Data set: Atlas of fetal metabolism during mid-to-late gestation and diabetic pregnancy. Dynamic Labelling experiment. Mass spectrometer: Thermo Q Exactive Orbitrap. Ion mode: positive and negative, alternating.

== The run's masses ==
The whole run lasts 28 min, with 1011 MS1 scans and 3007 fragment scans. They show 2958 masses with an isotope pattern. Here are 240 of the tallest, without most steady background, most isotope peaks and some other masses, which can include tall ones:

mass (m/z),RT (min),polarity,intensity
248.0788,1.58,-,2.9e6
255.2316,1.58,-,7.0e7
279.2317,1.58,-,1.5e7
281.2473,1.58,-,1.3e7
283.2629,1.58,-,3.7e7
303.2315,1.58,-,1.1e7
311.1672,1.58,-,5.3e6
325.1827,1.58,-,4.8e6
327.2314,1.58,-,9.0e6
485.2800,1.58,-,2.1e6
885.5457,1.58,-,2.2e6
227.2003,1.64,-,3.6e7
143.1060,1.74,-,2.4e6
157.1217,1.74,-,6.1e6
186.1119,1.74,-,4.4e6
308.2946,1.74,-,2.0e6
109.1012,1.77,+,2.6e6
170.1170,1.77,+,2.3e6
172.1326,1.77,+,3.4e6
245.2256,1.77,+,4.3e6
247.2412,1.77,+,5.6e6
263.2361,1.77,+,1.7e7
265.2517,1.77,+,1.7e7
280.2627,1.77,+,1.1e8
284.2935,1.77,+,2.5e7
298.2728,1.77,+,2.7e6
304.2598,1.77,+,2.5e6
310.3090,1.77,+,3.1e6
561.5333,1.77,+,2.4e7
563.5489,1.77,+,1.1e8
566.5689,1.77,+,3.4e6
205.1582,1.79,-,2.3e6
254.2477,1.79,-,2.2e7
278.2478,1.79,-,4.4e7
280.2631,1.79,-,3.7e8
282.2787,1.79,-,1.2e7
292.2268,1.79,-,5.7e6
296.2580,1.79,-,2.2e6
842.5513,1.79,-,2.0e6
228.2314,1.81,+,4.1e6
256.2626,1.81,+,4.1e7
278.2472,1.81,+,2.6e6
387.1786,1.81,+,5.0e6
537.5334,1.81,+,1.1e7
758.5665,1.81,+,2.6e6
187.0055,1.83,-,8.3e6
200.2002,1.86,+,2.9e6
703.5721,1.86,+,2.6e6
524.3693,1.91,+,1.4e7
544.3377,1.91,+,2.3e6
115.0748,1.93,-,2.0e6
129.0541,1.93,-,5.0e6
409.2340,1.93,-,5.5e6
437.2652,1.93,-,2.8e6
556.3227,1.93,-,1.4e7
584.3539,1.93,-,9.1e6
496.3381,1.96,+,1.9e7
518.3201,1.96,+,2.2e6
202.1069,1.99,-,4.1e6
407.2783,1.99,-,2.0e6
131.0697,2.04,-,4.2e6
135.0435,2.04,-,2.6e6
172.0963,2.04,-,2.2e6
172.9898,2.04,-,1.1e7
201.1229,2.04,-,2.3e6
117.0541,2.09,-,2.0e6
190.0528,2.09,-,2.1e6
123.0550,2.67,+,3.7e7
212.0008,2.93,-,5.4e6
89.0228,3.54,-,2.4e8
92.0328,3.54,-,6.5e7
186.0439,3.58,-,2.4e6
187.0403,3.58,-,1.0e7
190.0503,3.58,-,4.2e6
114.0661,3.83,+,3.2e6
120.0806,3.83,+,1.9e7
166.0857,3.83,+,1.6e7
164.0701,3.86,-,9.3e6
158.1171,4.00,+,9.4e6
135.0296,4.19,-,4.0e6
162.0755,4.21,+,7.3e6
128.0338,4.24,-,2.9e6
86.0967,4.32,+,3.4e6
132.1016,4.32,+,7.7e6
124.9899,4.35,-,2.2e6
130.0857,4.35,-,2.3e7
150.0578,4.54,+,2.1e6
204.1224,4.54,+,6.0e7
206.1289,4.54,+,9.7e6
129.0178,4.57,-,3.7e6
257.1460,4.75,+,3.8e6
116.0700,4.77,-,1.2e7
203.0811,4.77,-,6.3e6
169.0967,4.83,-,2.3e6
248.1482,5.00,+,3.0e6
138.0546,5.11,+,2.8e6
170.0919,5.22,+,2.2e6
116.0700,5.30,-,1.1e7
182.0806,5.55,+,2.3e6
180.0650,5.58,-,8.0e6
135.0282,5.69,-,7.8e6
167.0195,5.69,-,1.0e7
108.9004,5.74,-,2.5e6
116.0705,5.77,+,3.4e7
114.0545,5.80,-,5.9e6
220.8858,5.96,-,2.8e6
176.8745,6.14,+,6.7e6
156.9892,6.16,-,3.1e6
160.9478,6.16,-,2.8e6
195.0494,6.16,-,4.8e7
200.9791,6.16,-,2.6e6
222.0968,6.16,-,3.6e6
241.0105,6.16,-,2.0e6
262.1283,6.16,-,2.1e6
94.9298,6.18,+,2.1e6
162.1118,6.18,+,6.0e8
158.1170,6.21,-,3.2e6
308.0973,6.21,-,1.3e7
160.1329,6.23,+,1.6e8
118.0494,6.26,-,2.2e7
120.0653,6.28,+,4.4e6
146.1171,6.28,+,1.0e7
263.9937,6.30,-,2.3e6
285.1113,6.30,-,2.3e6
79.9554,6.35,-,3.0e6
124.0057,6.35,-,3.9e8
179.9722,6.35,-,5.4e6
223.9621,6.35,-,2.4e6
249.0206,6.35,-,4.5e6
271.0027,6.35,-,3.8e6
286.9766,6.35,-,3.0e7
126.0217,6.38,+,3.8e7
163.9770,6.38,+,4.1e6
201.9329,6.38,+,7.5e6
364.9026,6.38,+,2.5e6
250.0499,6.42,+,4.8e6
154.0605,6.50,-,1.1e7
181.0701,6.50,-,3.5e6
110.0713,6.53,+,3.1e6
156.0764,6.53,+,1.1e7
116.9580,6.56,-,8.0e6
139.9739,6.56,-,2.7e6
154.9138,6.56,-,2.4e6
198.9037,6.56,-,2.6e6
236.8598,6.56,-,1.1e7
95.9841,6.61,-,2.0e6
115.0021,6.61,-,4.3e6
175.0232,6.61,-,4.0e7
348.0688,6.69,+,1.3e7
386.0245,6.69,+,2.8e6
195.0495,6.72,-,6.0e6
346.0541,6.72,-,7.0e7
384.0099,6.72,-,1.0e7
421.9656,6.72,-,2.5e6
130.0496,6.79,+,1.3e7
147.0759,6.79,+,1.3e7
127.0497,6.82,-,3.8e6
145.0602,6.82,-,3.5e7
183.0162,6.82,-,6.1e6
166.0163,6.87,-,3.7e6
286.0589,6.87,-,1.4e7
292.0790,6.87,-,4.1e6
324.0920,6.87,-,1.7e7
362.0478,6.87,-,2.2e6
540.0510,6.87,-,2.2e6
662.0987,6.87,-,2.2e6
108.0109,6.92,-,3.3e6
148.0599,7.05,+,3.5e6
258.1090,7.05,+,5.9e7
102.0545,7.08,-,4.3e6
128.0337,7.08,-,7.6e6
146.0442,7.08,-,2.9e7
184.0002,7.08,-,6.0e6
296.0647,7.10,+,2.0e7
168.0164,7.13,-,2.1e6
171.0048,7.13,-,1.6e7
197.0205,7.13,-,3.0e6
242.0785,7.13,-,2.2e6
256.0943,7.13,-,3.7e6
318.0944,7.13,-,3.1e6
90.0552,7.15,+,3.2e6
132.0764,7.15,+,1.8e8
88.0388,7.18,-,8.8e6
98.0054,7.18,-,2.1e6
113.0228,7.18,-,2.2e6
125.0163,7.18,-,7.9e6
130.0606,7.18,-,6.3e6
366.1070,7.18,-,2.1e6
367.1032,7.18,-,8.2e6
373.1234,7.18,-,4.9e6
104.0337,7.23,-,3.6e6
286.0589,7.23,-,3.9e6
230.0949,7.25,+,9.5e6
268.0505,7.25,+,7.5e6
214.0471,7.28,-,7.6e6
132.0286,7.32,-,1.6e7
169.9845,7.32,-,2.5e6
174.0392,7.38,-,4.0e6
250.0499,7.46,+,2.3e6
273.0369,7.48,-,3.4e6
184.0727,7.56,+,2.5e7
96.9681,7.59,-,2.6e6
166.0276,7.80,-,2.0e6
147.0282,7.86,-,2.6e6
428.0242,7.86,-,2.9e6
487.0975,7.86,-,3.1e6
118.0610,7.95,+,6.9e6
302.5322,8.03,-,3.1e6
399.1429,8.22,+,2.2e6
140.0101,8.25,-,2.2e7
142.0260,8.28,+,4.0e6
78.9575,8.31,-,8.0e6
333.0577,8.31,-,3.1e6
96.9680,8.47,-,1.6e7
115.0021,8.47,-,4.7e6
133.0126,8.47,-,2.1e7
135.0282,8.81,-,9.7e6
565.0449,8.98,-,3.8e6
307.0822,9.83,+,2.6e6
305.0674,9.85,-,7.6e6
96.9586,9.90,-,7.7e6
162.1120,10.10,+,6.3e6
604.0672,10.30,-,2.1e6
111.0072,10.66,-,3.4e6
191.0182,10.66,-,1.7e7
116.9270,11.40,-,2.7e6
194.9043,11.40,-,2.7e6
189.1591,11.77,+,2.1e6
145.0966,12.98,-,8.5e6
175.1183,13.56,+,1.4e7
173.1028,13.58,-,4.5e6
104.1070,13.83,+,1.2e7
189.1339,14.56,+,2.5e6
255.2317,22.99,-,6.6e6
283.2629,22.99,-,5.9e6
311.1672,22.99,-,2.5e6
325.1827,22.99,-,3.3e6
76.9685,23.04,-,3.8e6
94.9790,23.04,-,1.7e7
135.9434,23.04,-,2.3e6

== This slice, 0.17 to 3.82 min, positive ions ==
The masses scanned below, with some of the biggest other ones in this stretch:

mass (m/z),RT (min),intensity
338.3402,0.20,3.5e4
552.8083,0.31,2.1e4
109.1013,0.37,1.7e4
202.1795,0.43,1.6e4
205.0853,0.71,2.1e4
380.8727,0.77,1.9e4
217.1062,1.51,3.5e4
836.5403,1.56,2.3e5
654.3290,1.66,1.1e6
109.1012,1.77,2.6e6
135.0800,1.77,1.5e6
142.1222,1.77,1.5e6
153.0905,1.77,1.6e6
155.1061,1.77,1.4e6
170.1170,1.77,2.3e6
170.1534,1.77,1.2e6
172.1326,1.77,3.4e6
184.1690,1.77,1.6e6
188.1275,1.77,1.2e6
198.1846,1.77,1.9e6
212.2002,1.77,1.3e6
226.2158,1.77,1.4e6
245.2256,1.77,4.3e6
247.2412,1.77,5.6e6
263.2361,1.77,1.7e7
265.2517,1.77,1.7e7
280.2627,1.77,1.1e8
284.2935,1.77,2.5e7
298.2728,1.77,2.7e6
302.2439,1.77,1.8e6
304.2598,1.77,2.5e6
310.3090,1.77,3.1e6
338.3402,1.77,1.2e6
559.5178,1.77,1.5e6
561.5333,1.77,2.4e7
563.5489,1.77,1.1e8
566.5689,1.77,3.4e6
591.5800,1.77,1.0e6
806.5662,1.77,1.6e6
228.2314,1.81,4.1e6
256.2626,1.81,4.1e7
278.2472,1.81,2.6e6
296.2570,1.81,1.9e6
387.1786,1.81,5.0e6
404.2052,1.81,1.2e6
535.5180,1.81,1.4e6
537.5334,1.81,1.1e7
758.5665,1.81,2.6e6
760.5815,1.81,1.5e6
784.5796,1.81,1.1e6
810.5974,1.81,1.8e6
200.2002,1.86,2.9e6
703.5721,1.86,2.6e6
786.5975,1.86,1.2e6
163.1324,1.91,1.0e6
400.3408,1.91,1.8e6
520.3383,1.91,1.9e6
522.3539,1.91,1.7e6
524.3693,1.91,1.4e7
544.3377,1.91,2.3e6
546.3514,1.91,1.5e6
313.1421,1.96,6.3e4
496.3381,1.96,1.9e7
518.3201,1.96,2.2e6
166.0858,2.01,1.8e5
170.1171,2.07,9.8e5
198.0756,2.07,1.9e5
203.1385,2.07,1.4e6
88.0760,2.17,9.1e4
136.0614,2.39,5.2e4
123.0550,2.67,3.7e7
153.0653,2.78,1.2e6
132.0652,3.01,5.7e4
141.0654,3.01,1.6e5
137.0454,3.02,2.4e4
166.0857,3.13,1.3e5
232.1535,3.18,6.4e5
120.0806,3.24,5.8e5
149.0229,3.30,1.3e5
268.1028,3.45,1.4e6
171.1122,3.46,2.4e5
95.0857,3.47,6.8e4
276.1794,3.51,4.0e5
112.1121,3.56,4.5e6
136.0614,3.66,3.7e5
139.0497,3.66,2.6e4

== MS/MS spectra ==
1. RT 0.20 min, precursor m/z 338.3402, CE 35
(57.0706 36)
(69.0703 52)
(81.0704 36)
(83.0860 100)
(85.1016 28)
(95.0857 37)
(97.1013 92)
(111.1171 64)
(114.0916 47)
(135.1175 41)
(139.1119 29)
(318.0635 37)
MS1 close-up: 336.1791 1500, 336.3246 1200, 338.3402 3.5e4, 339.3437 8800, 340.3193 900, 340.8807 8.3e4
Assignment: C22H44NO+; most likely C22H43NO as [M+H]+. No structure assigned. Confidence 0.93.
Peak formulas, by exact mass:
m/z 139.1119 C9H15O+ loss of C13H29N
m/z 135.1175 C10H15+
m/z 114.0916 C6H12NO+
m/z 111.1171 C8H15+
m/z 97.1013 C7H13+
m/z 95.0857 C7H11+
m/z 85.1016 C6H13+
m/z 83.0860 C6H11+
m/z 81.0704 C6H9+
m/z 69.0703 C5H9+
m/z 57.0706 C4H9+

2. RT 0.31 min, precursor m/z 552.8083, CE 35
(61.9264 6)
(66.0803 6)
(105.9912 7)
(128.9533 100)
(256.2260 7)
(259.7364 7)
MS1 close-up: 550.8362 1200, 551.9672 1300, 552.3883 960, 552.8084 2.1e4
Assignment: Reads as inorganic or metal-containing ion. Confidence 0.65.

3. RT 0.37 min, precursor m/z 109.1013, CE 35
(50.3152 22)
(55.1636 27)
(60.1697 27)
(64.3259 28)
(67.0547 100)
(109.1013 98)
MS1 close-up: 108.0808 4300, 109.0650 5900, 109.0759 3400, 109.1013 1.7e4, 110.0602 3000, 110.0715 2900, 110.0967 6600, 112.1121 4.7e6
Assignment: Composition C8H13+; not identified further. A better scan would help confirm this.

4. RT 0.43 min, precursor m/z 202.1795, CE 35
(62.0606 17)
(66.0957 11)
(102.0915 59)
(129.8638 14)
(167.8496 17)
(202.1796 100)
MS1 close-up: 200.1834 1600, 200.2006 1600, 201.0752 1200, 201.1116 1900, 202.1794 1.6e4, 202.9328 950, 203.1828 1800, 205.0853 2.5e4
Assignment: [M+H]+ of C11H23NO2, probably 4-Hydroxy-1-(2-hydroxyethyl)-2,2,6,6-tetramethylpiperidine, CC1(C)CC(O)CC(C)(C)N1CCO. Confidence 0.77.
Peak formulas, by exact mass:
m/z 202.1796 precursor
m/z 102.0915 C5H12NO+ loss of C6H12O
m/z 62.0606 C2H8NO+ loss of C9H16O
Structure candidates for C11H23NO2 [M+H]+, most likely first:
4-Hydroxy-1-(2-hydroxyethyl)-2,2,6,6-tetramethylpiperidine, CC1(C)CC(O)CC(C)(C)N1CCO 77%
1-(methoxymethyl)-2,2,6,6-tetramethylpiperidin-4-ol, COCN1C(C)(C)CC(O)CC1(C)C 4%
other 19%

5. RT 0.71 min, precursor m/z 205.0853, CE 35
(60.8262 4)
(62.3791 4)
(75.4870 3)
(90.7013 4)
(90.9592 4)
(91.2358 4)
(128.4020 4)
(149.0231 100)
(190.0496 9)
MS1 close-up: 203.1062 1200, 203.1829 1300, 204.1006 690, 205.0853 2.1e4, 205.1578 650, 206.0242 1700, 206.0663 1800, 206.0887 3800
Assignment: Composition C12H13O3+; not identified further. Confidence 0.92.
Peak formulas, by exact mass:
m/z 149.0231 C8H5O3+ loss of C4H8
Structure candidates for C12H14O4 [M+H-H2O]+, most likely first:
Monobutyl phthalate, CCCCOC(=O)c1ccccc1C(=O)O 11%
other 89%

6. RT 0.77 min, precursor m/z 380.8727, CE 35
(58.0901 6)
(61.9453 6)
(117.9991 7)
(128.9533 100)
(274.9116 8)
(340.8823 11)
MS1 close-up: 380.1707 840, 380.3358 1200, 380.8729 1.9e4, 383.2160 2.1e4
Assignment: Reads as inorganic or metal-containing ion. Confidence 0.80.

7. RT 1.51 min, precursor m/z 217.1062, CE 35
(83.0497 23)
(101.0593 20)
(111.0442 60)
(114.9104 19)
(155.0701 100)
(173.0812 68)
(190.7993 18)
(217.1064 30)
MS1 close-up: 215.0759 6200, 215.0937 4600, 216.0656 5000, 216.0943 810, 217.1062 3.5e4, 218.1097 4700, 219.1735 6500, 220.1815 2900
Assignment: [M+H]+ of C10H16O5; a weak lead is Lactone G (AA-DEG), O=C1CCCCC(=O)OCCOCCO1 or something close to it. Confidence 0.60.
Peak formulas, by exact mass:
m/z 217.1064 precursor
m/z 173.0812 C8H13O4+ loss of C2H4O
m/z 155.0701 C8H11O3+ loss of C2H6O2
m/z 111.0442 C6H7O2+ loss of C4H10O3
m/z 101.0593 C5H9O2+ loss of C5H8O3
m/z 83.0497 C5H7O+ loss of C5H10O4
Structure candidates for C10H16O5 [M+H]+, most likely first:
Lactone G (AA-DEG), O=C1CCCCC(=O)OCCOCCO1 30%
other 70%

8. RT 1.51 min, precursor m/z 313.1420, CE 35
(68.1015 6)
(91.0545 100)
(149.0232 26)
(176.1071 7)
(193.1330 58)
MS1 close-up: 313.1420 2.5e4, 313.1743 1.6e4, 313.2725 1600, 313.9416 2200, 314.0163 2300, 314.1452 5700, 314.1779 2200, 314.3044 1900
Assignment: Likely Benzyl butyl phthalate, CCCCOC(=O)c1ccccc1C(=O)OCc1ccccc1 or a close isomer (C19H20O4, [M+H]+). Confidence 0.87. Class: Benzene and substituted derivatives.
Peak formulas, by exact mass:
m/z 149.0232 C8H5O3+ loss of C11H16O
m/z 91.0545 C7H7+
Structure candidates for C19H20O4 [M+H]+, most likely first:
Benzyl butyl phthalate, CCCCOC(=O)c1ccccc1C(=O)OCc1ccccc1 37%
1-O-benzyl 2-O-(2-methylpropyl) benzene-1,2-dicarboxylate, CC(C)COC(=O)c1ccccc1C(=O)OCc1ccccc1 3%
other 60%

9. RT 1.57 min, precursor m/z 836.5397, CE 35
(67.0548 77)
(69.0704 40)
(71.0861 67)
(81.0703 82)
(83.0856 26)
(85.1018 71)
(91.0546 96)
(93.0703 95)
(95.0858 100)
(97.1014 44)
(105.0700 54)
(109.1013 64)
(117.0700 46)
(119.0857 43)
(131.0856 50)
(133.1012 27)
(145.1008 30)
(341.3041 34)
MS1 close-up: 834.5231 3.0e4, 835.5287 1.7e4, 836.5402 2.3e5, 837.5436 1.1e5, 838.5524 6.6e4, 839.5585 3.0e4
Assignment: C46H79NO10P+; most likely C46H78NO10P as [M+H]+. No structure assigned. Confidence 0.90.
Peak formulas, by exact mass:
m/z 341.3041 C21H41O3+
m/z 145.1008 C11H13+
m/z 133.1012 C10H13+
m/z 131.0856 C10H11+
m/z 119.0857 C9H11+
m/z 117.0700 C9H9+
m/z 109.1013 C8H13+
m/z 105.0700 C8H9+
m/z 97.1014 C7H13+
m/z 95.0858 C7H11+
m/z 93.0703 C7H9+
m/z 91.0546 C7H7+
m/z 85.1018 C6H13+
m/z 83.0856 C6H11+
m/z 81.0703 C6H9+
m/z 71.0861 C5H11+
m/z 69.0704 C5H9+
m/z 67.0548 C5H7+

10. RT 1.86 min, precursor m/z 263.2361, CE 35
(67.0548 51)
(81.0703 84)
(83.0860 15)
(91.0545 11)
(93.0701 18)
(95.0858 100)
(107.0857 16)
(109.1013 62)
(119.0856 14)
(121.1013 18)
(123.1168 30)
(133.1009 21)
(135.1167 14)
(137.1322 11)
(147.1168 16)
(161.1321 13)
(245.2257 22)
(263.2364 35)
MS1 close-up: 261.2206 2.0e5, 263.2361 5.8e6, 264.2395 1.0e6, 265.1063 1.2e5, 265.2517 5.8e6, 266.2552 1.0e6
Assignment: Composition C18H31O+; not identified further. Confidence 1.00. Class: Fatty Acyls.
Peak formulas, by exact mass:
m/z 263.2364 precursor
m/z 245.2257 C18H29+ loss of H2O
m/z 161.1321 C12H17+ loss of C6H14O
m/z 147.1168 C11H15+ loss of C7H16O
m/z 137.1322 C10H17+ loss of C8H14O
m/z 135.1167 C10H15+ loss of C8H16O
m/z 133.1009 C10H13+ loss of C8H18O
m/z 123.1168 C9H15+ loss of C9H16O
m/z 121.1013 C9H13+ loss of C9H18O
m/z 119.0856 C9H11+ loss of C9H20O
m/z 109.1013 C8H13+ loss of C10H18O
m/z 107.0857 C8H11+ loss of C10H20O
m/z 95.0858 C7H11+ loss of C11H20O
m/z 93.0701 C7H9+ loss of C11H22O
m/z 91.0545 C7H7+ loss of C11H24O
m/z 83.0860 C6H11+ loss of C12H20O
m/z 81.0703 C6H9+ loss of C12H22O
m/z 67.0548 C5H7+ loss of C13H24O

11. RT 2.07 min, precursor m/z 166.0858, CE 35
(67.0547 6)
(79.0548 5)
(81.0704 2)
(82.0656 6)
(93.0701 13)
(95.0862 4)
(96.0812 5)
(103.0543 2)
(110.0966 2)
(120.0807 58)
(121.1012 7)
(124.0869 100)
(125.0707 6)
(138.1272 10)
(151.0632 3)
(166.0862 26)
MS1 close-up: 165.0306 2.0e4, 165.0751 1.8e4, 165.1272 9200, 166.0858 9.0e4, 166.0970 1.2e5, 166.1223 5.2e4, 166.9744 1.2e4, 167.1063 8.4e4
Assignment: Composition C9H12NO2+; not identified further. The spectrum may be mixed.

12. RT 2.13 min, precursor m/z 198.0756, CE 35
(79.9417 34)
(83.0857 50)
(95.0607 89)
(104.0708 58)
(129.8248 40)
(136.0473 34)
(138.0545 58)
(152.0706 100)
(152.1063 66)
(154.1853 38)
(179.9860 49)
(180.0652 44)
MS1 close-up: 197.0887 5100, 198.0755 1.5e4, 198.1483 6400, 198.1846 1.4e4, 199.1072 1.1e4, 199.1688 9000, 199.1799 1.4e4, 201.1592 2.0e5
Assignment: Composition C9H12NO4+; not identified further. The spectrum may be mixed.

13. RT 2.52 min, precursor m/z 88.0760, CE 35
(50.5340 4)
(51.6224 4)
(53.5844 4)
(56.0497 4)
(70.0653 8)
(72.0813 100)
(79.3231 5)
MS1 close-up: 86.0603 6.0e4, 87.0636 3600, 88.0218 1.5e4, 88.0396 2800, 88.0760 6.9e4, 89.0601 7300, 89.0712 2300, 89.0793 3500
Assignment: Composition C4H10NO+; not identified further.

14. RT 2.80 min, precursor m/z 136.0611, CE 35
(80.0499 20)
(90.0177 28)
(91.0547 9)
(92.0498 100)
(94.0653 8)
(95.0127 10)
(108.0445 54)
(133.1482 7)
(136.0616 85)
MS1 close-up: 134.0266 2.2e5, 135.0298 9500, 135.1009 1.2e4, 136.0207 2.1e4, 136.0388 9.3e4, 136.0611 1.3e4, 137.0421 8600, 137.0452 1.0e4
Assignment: Composition C5H6N5+; not identified further. The spectrum may be mixed.

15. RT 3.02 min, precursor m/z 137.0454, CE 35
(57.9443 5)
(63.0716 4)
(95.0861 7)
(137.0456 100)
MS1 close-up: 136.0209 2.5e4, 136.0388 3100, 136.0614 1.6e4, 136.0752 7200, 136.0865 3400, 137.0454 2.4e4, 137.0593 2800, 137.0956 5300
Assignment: Ion formula probably C5H5N4O+.

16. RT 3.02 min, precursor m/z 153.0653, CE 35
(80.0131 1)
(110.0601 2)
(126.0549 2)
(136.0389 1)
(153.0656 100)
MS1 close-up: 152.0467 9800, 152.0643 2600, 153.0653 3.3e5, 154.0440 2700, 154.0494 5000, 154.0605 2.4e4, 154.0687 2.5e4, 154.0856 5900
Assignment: C7H9N2O2+; most likely C7H8N2O2 as [M+H]+. No structure assigned. Confidence 0.92.
Peak formulas, by exact mass:
m/z 153.0656 precursor
m/z 136.0389 C7H6NO2+ loss of NH3
m/z 126.0549 C6H8NO2+ loss of HCN
m/z 110.0601 C6H8NO+ loss of HNCO
m/z 80.0131 C4H2NO+ loss of C3H7NO
Structure candidates, most likely first:
N1-Methyl-2-pyridone-5-carboxamide, Cn1cc(C(N)=O)ccc1=O as [M+H]+ 48%
5-hydroxy-1-methylpyridin-1-ium-3-carboxamide, C[n+]1cc(O)cc(C(N)=O)c1 as [M]+ 5%
other 47%

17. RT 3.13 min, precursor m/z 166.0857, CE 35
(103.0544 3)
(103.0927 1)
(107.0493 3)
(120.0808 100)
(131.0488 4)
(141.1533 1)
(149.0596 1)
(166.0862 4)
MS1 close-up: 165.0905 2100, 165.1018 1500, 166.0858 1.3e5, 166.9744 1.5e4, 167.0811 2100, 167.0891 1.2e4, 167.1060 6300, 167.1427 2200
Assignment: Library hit: Phenylalanine; C9H11NO2; [M+H]+; NC(Cc1ccccc1)C(=O)O.
Peak formulas, by exact mass:
m/z 166.0862 precursor
m/z 149.0596 C9H9O2+ loss of NH3
m/z 131.0488 C9H7O+ loss of H2O + NH3
m/z 120.0808 C8H10N+ loss of CH2O2
m/z 107.0493 C7H7O+ loss of C2H5NO
m/z 103.0544 C8H7+ loss of CH5NO2

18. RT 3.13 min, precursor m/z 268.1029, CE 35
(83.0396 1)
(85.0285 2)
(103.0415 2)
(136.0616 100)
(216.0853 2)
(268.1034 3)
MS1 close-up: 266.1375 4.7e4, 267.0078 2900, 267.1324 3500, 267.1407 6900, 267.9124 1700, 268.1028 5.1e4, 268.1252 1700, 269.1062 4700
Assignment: Composition C10H14N5O4+; not identified further. Confidence 0.99.
Peak formulas, by exact mass:
m/z 268.1034 precursor
m/z 136.0616 C5H6N5+ loss of C5H8O4
Structure candidates for C10H13N5O4 [M+H]+, most likely first:
Adenosine, Nc1ncnc2c1ncn2C1OC(CO)C(O)C1O 32%
2-(hydroxymethyl)-5-(2-imino-1H-purin-9-yl)oxolane-3,4-diol, N=c1nc2c(c[nH]1)ncn2C1OC(CO)C(O)C1O 6%
2-(6-aminopurin-9-yl)-5-methoxyoxolane-3,4-diol, COC1OC(n2cnc3c(N)ncnc32)C(O)C1O 3%
other 59%

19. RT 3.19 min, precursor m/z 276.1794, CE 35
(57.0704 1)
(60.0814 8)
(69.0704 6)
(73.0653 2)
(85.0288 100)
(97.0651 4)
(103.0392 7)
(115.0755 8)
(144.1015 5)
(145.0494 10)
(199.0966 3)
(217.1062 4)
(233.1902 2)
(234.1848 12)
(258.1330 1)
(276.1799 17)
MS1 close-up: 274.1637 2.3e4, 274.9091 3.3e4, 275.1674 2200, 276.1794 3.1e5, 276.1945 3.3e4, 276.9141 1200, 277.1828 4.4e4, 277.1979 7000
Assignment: Lipid: CAR 6:0;O (C13H25NO5, [M+H]+).
Peak formulas, by exact mass:
m/z 276.1799 precursor
m/z 217.1062 C10H17O5+ loss of C3H9N
m/z 145.0494 C6H9O4+ loss of C7H17NO
m/z 144.1015 C7H14NO2+ loss of C6H12O3
m/z 115.0755 C6H11O2+ loss of C7H15NO3
m/z 103.0392 C4H7O3+ loss of C9H19NO2
m/z 97.0651 C6H9O+ loss of C7H17NO4
m/z 85.0288 C4H5O2+ loss of C9H21NO3
m/z 69.0704 C5H9+
m/z 60.0814 C3H10N+

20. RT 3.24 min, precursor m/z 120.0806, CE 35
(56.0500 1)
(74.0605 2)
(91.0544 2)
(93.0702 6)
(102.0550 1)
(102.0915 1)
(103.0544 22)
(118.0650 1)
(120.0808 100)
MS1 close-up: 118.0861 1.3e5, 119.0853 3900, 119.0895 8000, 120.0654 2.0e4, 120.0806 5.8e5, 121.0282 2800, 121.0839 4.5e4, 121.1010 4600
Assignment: Composition C8H10N+; not identified further. Confidence 1.00.
Peak formulas, by exact mass:
m/z 120.0808 precursor
m/z 103.0544 C8H7+ loss of NH3
m/z 93.0702 C7H9+ loss of HCN
m/z 91.0544 C7H7+ loss of CH3N

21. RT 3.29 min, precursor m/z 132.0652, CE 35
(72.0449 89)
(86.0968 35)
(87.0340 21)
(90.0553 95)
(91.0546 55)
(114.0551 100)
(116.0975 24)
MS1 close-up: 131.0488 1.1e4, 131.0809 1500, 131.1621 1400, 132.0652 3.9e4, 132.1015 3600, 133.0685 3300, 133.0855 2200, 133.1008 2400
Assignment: C5H10NO3+; most likely C5H9NO3 as [M+H]+. No structure assigned. Confidence 0.96.
Peak formulas, by exact mass:
m/z 114.0551 C5H8NO2+ loss of H2O
m/z 90.0553 C3H8NO2+ loss of C2H2O
m/z 72.0449 C3H6NO+ loss of C2H4O2
Structure candidates for C5H9NO3 [M+H]+, most likely first:
N-Acetyl-beta-alanine, CC(=O)NCCC(=O)O 43%
N-acetylalanine, CC(=O)NC(C)C(=O)O 14%
other 43%

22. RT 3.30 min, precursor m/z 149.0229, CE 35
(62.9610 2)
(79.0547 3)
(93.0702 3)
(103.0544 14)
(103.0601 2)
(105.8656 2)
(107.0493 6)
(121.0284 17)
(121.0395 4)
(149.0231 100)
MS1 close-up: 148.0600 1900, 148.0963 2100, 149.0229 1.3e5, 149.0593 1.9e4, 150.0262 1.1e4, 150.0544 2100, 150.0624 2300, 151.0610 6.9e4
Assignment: Composition C8H5O3+; not identified further.

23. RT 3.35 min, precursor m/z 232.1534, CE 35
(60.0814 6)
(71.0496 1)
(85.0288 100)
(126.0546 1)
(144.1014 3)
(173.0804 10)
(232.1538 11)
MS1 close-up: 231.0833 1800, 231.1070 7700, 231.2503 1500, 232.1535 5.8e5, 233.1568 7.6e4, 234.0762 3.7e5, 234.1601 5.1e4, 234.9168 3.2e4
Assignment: Lipid CAR 4:0 (C11H22NO4, [M]+), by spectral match. The spectrum gives chain length, not branching or attachment site.
Peak formulas, by exact mass:
m/z 232.1538 precursor
m/z 173.0804 C8H13O4+ loss of C3H9N
m/z 144.1014 C7H14NO2+ loss of C4H8O2
m/z 85.0288 C4H5O2+ loss of C7H17NO2
m/z 71.0496 C4H7O+ loss of C7H15NO3
m/z 60.0814 C3H10N+ loss of C8H12O4

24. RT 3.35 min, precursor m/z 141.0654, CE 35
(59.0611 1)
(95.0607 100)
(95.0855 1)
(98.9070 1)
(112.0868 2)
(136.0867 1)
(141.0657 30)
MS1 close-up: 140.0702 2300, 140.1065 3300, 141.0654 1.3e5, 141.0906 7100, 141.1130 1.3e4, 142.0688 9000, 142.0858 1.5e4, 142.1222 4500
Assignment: C6H9N2O2+; most likely C6H8N2O2 as [M+H]+. No structure assigned. Confidence 0.99.
Peak formulas, by exact mass:
m/z 141.0657 precursor
m/z 95.0607 C5H7N2+ loss of CH2O2
Structure candidates for C6H8N2O2 [M+H]+, most likely first:
Methylimidazoleacetic acid, Cn1cnc(CC(=O)O)c1 26%
other 74%

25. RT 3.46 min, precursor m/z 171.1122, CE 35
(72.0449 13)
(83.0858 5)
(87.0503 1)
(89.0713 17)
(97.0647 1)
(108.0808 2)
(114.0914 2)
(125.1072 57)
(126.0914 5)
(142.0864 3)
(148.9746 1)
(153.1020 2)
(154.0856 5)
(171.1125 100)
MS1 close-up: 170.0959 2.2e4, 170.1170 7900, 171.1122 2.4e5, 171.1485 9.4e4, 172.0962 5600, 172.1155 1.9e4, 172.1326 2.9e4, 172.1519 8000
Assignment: Composition C8H15N2O2+; not identified further. Confidence 0.99.
Peak formulas, by exact mass:
m/z 171.1125 precursor
m/z 154.0856 C8H12NO2+ loss of NH3
m/z 153.1020 C8H13N2O+ loss of H2O
m/z 142.0864 C7H12NO2+ loss of CH3N
m/z 126.0914 C7H12NO+ loss of CH3NO
m/z 125.1072 C7H13N2+ loss of CH2O2
m/z 89.0713 C3H9N2O+ loss of C5H6O
m/z 83.0858 C6H11+ loss of C2H4N2O2
m/z 72.0449 C3H6NO+ loss of C5H9NO

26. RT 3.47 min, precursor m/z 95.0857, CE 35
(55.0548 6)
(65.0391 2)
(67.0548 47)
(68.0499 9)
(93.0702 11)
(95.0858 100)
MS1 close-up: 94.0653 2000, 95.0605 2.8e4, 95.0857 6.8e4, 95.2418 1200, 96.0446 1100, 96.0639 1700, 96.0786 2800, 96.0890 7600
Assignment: Composition C7H11+; not identified further. Confidence 0.99.
Peak formulas, by exact mass:
m/z 95.0858 precursor
m/z 67.0548 C5H7+ loss of C2H4
m/z 65.0391 C5H5+ loss of C2H6
m/z 55.0548 C4H7+ loss of C3H4

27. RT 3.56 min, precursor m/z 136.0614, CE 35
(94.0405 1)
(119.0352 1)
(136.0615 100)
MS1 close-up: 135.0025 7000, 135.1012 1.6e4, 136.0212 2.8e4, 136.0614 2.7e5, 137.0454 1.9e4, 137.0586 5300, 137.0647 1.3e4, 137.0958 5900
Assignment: Composition C5H6N5+; not identified further. Confidence 1.00.
Peak formulas, by exact mass:
m/z 136.0615 precursor
m/z 119.0352 C5H3N4+ loss of NH3
m/z 94.0405 C4H4N3+ loss of CH2N2

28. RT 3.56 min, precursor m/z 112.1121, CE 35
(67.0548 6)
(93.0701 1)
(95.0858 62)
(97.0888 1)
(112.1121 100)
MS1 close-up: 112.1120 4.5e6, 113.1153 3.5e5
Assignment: Composition C7H14N+; not identified further. Confidence 1.00.
Peak formulas, by exact mass:
m/z 112.1121 precursor
m/z 95.0858 C7H11+ loss of NH3
m/z 67.0548 C5H7+ loss of C2H7N

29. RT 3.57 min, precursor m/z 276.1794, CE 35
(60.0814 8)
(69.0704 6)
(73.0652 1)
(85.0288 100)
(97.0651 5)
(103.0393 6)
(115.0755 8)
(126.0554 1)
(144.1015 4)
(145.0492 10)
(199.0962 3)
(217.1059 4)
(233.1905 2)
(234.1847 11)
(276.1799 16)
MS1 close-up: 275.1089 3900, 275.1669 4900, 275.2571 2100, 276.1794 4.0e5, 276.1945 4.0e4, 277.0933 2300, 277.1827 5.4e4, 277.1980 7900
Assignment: CAR 6:0;O, C13H25NO5, [M+H]+; acylcarnitine by its class-specific fragments. Only the carbons, unsaturation and extra oxygens of the chain are known.
Peak formulas, by exact mass:
m/z 276.1799 precursor
m/z 145.0492 C6H9O4+ loss of C7H17NO
m/z 144.1015 C7H14NO2+ loss of C6H12O3
m/z 115.0755 C6H11O2+ loss of C7H15NO3
m/z 103.0393 C4H7O3+ loss of C9H19NO2
m/z 97.0651 C6H9O+ loss of C7H17NO4
m/z 85.0288 C4H5O2+ loss of C9H21NO3
m/z 69.0704 C5H9+
m/z 60.0814 C3H10N+

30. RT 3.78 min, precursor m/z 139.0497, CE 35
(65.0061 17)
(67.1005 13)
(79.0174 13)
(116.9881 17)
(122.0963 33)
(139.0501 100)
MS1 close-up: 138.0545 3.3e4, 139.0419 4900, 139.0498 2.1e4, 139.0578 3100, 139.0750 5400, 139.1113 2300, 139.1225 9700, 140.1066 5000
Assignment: Ion formula probably C6H7N2O2+. The spectrum may be mixed.

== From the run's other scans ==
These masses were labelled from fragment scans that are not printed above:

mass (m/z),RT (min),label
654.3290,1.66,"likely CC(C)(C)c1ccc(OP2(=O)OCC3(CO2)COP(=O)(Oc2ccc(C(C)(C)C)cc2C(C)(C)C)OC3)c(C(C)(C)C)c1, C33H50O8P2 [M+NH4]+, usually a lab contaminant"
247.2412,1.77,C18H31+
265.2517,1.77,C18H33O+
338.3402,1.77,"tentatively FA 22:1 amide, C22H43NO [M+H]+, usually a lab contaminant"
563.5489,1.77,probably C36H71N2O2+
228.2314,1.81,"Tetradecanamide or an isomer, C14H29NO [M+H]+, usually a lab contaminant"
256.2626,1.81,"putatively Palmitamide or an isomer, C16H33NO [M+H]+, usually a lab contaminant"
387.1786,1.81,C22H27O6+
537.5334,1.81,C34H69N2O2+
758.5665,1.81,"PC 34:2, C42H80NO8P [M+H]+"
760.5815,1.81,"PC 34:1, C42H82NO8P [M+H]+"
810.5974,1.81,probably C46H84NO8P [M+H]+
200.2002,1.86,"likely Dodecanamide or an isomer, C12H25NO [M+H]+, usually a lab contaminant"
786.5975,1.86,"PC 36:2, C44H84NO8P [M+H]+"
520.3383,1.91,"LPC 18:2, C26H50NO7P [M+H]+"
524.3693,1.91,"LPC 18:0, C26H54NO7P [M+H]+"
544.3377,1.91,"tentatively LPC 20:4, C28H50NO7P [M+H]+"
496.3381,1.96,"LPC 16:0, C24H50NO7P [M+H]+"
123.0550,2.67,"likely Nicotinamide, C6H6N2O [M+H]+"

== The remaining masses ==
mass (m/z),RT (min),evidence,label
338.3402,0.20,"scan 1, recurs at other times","probably C22H43NO [M+H]+ (perhaps background, or a peak's tail)"
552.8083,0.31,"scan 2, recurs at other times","probably an inorganic or metal-containing ion (perhaps background, or a peak's tail)"
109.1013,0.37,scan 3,probably C8H13+
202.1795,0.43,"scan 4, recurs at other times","likely 4-Hydroxy-1-(2-hydroxyethyl)-2,2,6,6-tetramethylpiperidine, C11H23NO2 [M+H]+, usually a lab contaminant (perhaps background, or a peak's tail)"
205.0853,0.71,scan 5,C12H13O3+
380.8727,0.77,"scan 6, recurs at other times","probably an inorganic or metal-containing ion (perhaps background, or a peak's tail)"
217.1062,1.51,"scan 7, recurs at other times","tentatively Lactone G (AA-DEG) or an isomer, C10H16O5 [M+H]+, usually a lab contaminant (perhaps background, or a peak's tail)"
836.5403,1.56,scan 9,probably C46H78NO10P [M+H]+
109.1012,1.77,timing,probably an in-source fragment of the molecule that gives 263.2361 (C18H30O)
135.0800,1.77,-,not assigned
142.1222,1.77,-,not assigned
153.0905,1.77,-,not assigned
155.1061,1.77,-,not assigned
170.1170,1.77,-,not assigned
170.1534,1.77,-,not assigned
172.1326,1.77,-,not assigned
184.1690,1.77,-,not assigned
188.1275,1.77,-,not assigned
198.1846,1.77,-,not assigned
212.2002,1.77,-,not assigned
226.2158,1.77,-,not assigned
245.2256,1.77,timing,probably [M+H-H2O]+ of the molecule that gives 263.2361 (C18H30O)
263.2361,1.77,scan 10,"C18H31O+, which with 280.2627, 245.2256 and 109.1012 fits [M+H]+ of C18H30O"
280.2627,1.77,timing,probably [M+NH4]+ of the molecule that gives 263.2361 (C18H30O)
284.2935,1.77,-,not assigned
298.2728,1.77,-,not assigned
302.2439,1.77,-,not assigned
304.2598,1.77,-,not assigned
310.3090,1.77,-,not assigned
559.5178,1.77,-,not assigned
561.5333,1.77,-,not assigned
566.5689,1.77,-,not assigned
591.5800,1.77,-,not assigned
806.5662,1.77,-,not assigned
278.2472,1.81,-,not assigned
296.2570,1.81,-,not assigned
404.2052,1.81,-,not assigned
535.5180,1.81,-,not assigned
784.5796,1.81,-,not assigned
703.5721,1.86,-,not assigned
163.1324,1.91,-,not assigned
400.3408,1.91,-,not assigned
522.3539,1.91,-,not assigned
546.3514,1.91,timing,probably [M+Na]+ of the molecule that gives 524.3693 (LPC 18:0)
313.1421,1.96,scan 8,"likely Benzyl butyl phthalate or an isomer, C19H20O4 [M+H]+, usually a lab contaminant"
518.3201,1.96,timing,probably [M+Na]+ of the molecule that gives 496.3381 (LPC 16:0)
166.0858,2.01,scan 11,probably C9H12NO2+ (the spectrum may be mixed)
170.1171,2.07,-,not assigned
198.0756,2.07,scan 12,probably C9H12NO4+ (the spectrum may be mixed)
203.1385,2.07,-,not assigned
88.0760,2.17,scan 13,probably C4H10NO+
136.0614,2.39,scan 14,probably C5H6N5+ (the spectrum may be mixed)
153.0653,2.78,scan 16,probably C7H8N2O2 [M+H]+
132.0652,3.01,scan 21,probably C5H9NO3 [M+H]+
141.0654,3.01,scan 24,probably C6H8N2O2 [M+H]+
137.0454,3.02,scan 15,tentatively C5H5N4O+
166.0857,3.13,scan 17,"putatively Phenylalanine, C9H11NO2 [M+H]+"
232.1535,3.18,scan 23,"putatively CAR 4:0, C11H22NO4 [M]+"
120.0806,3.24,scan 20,C8H10N+
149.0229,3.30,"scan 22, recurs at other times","probably C8H5O3+ (perhaps background, or a peak's tail)"
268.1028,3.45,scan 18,C10H14N5O4+
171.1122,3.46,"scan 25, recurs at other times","C8H15N2O2+ (perhaps background, or a peak's tail)"
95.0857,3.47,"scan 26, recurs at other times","C7H11+ (perhaps background, or a peak's tail)"
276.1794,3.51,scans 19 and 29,"CAR 6:0;O, C13H25NO5 [M+H]+"
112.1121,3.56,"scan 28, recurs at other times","C7H14N+ (perhaps background, or a peak's tail)"
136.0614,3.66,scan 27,C5H6N5+
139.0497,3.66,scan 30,tentatively C6H7N2O2+ (the spectrum may be mixed)

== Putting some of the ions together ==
- At 1.77 min, 4 masses probably come from one molecule, C18H30O: 263.2361 [M+H]+, 280.2627 [M+NH4]+, 245.2256 [M+H-H2O]+ and 109.1012 fragment.
- At 1.91 min, 2 masses probably come from one molecule, LPC 18:0 (C26H54NO7P): 524.3693 [M+H]+ and 546.3514 [M+Na]+.
- At 1.96 min, 2 masses probably come from one molecule, LPC 16:0 (C24H50NO7P): 496.3381 [M+H]+ and 518.3201 [M+Na]+.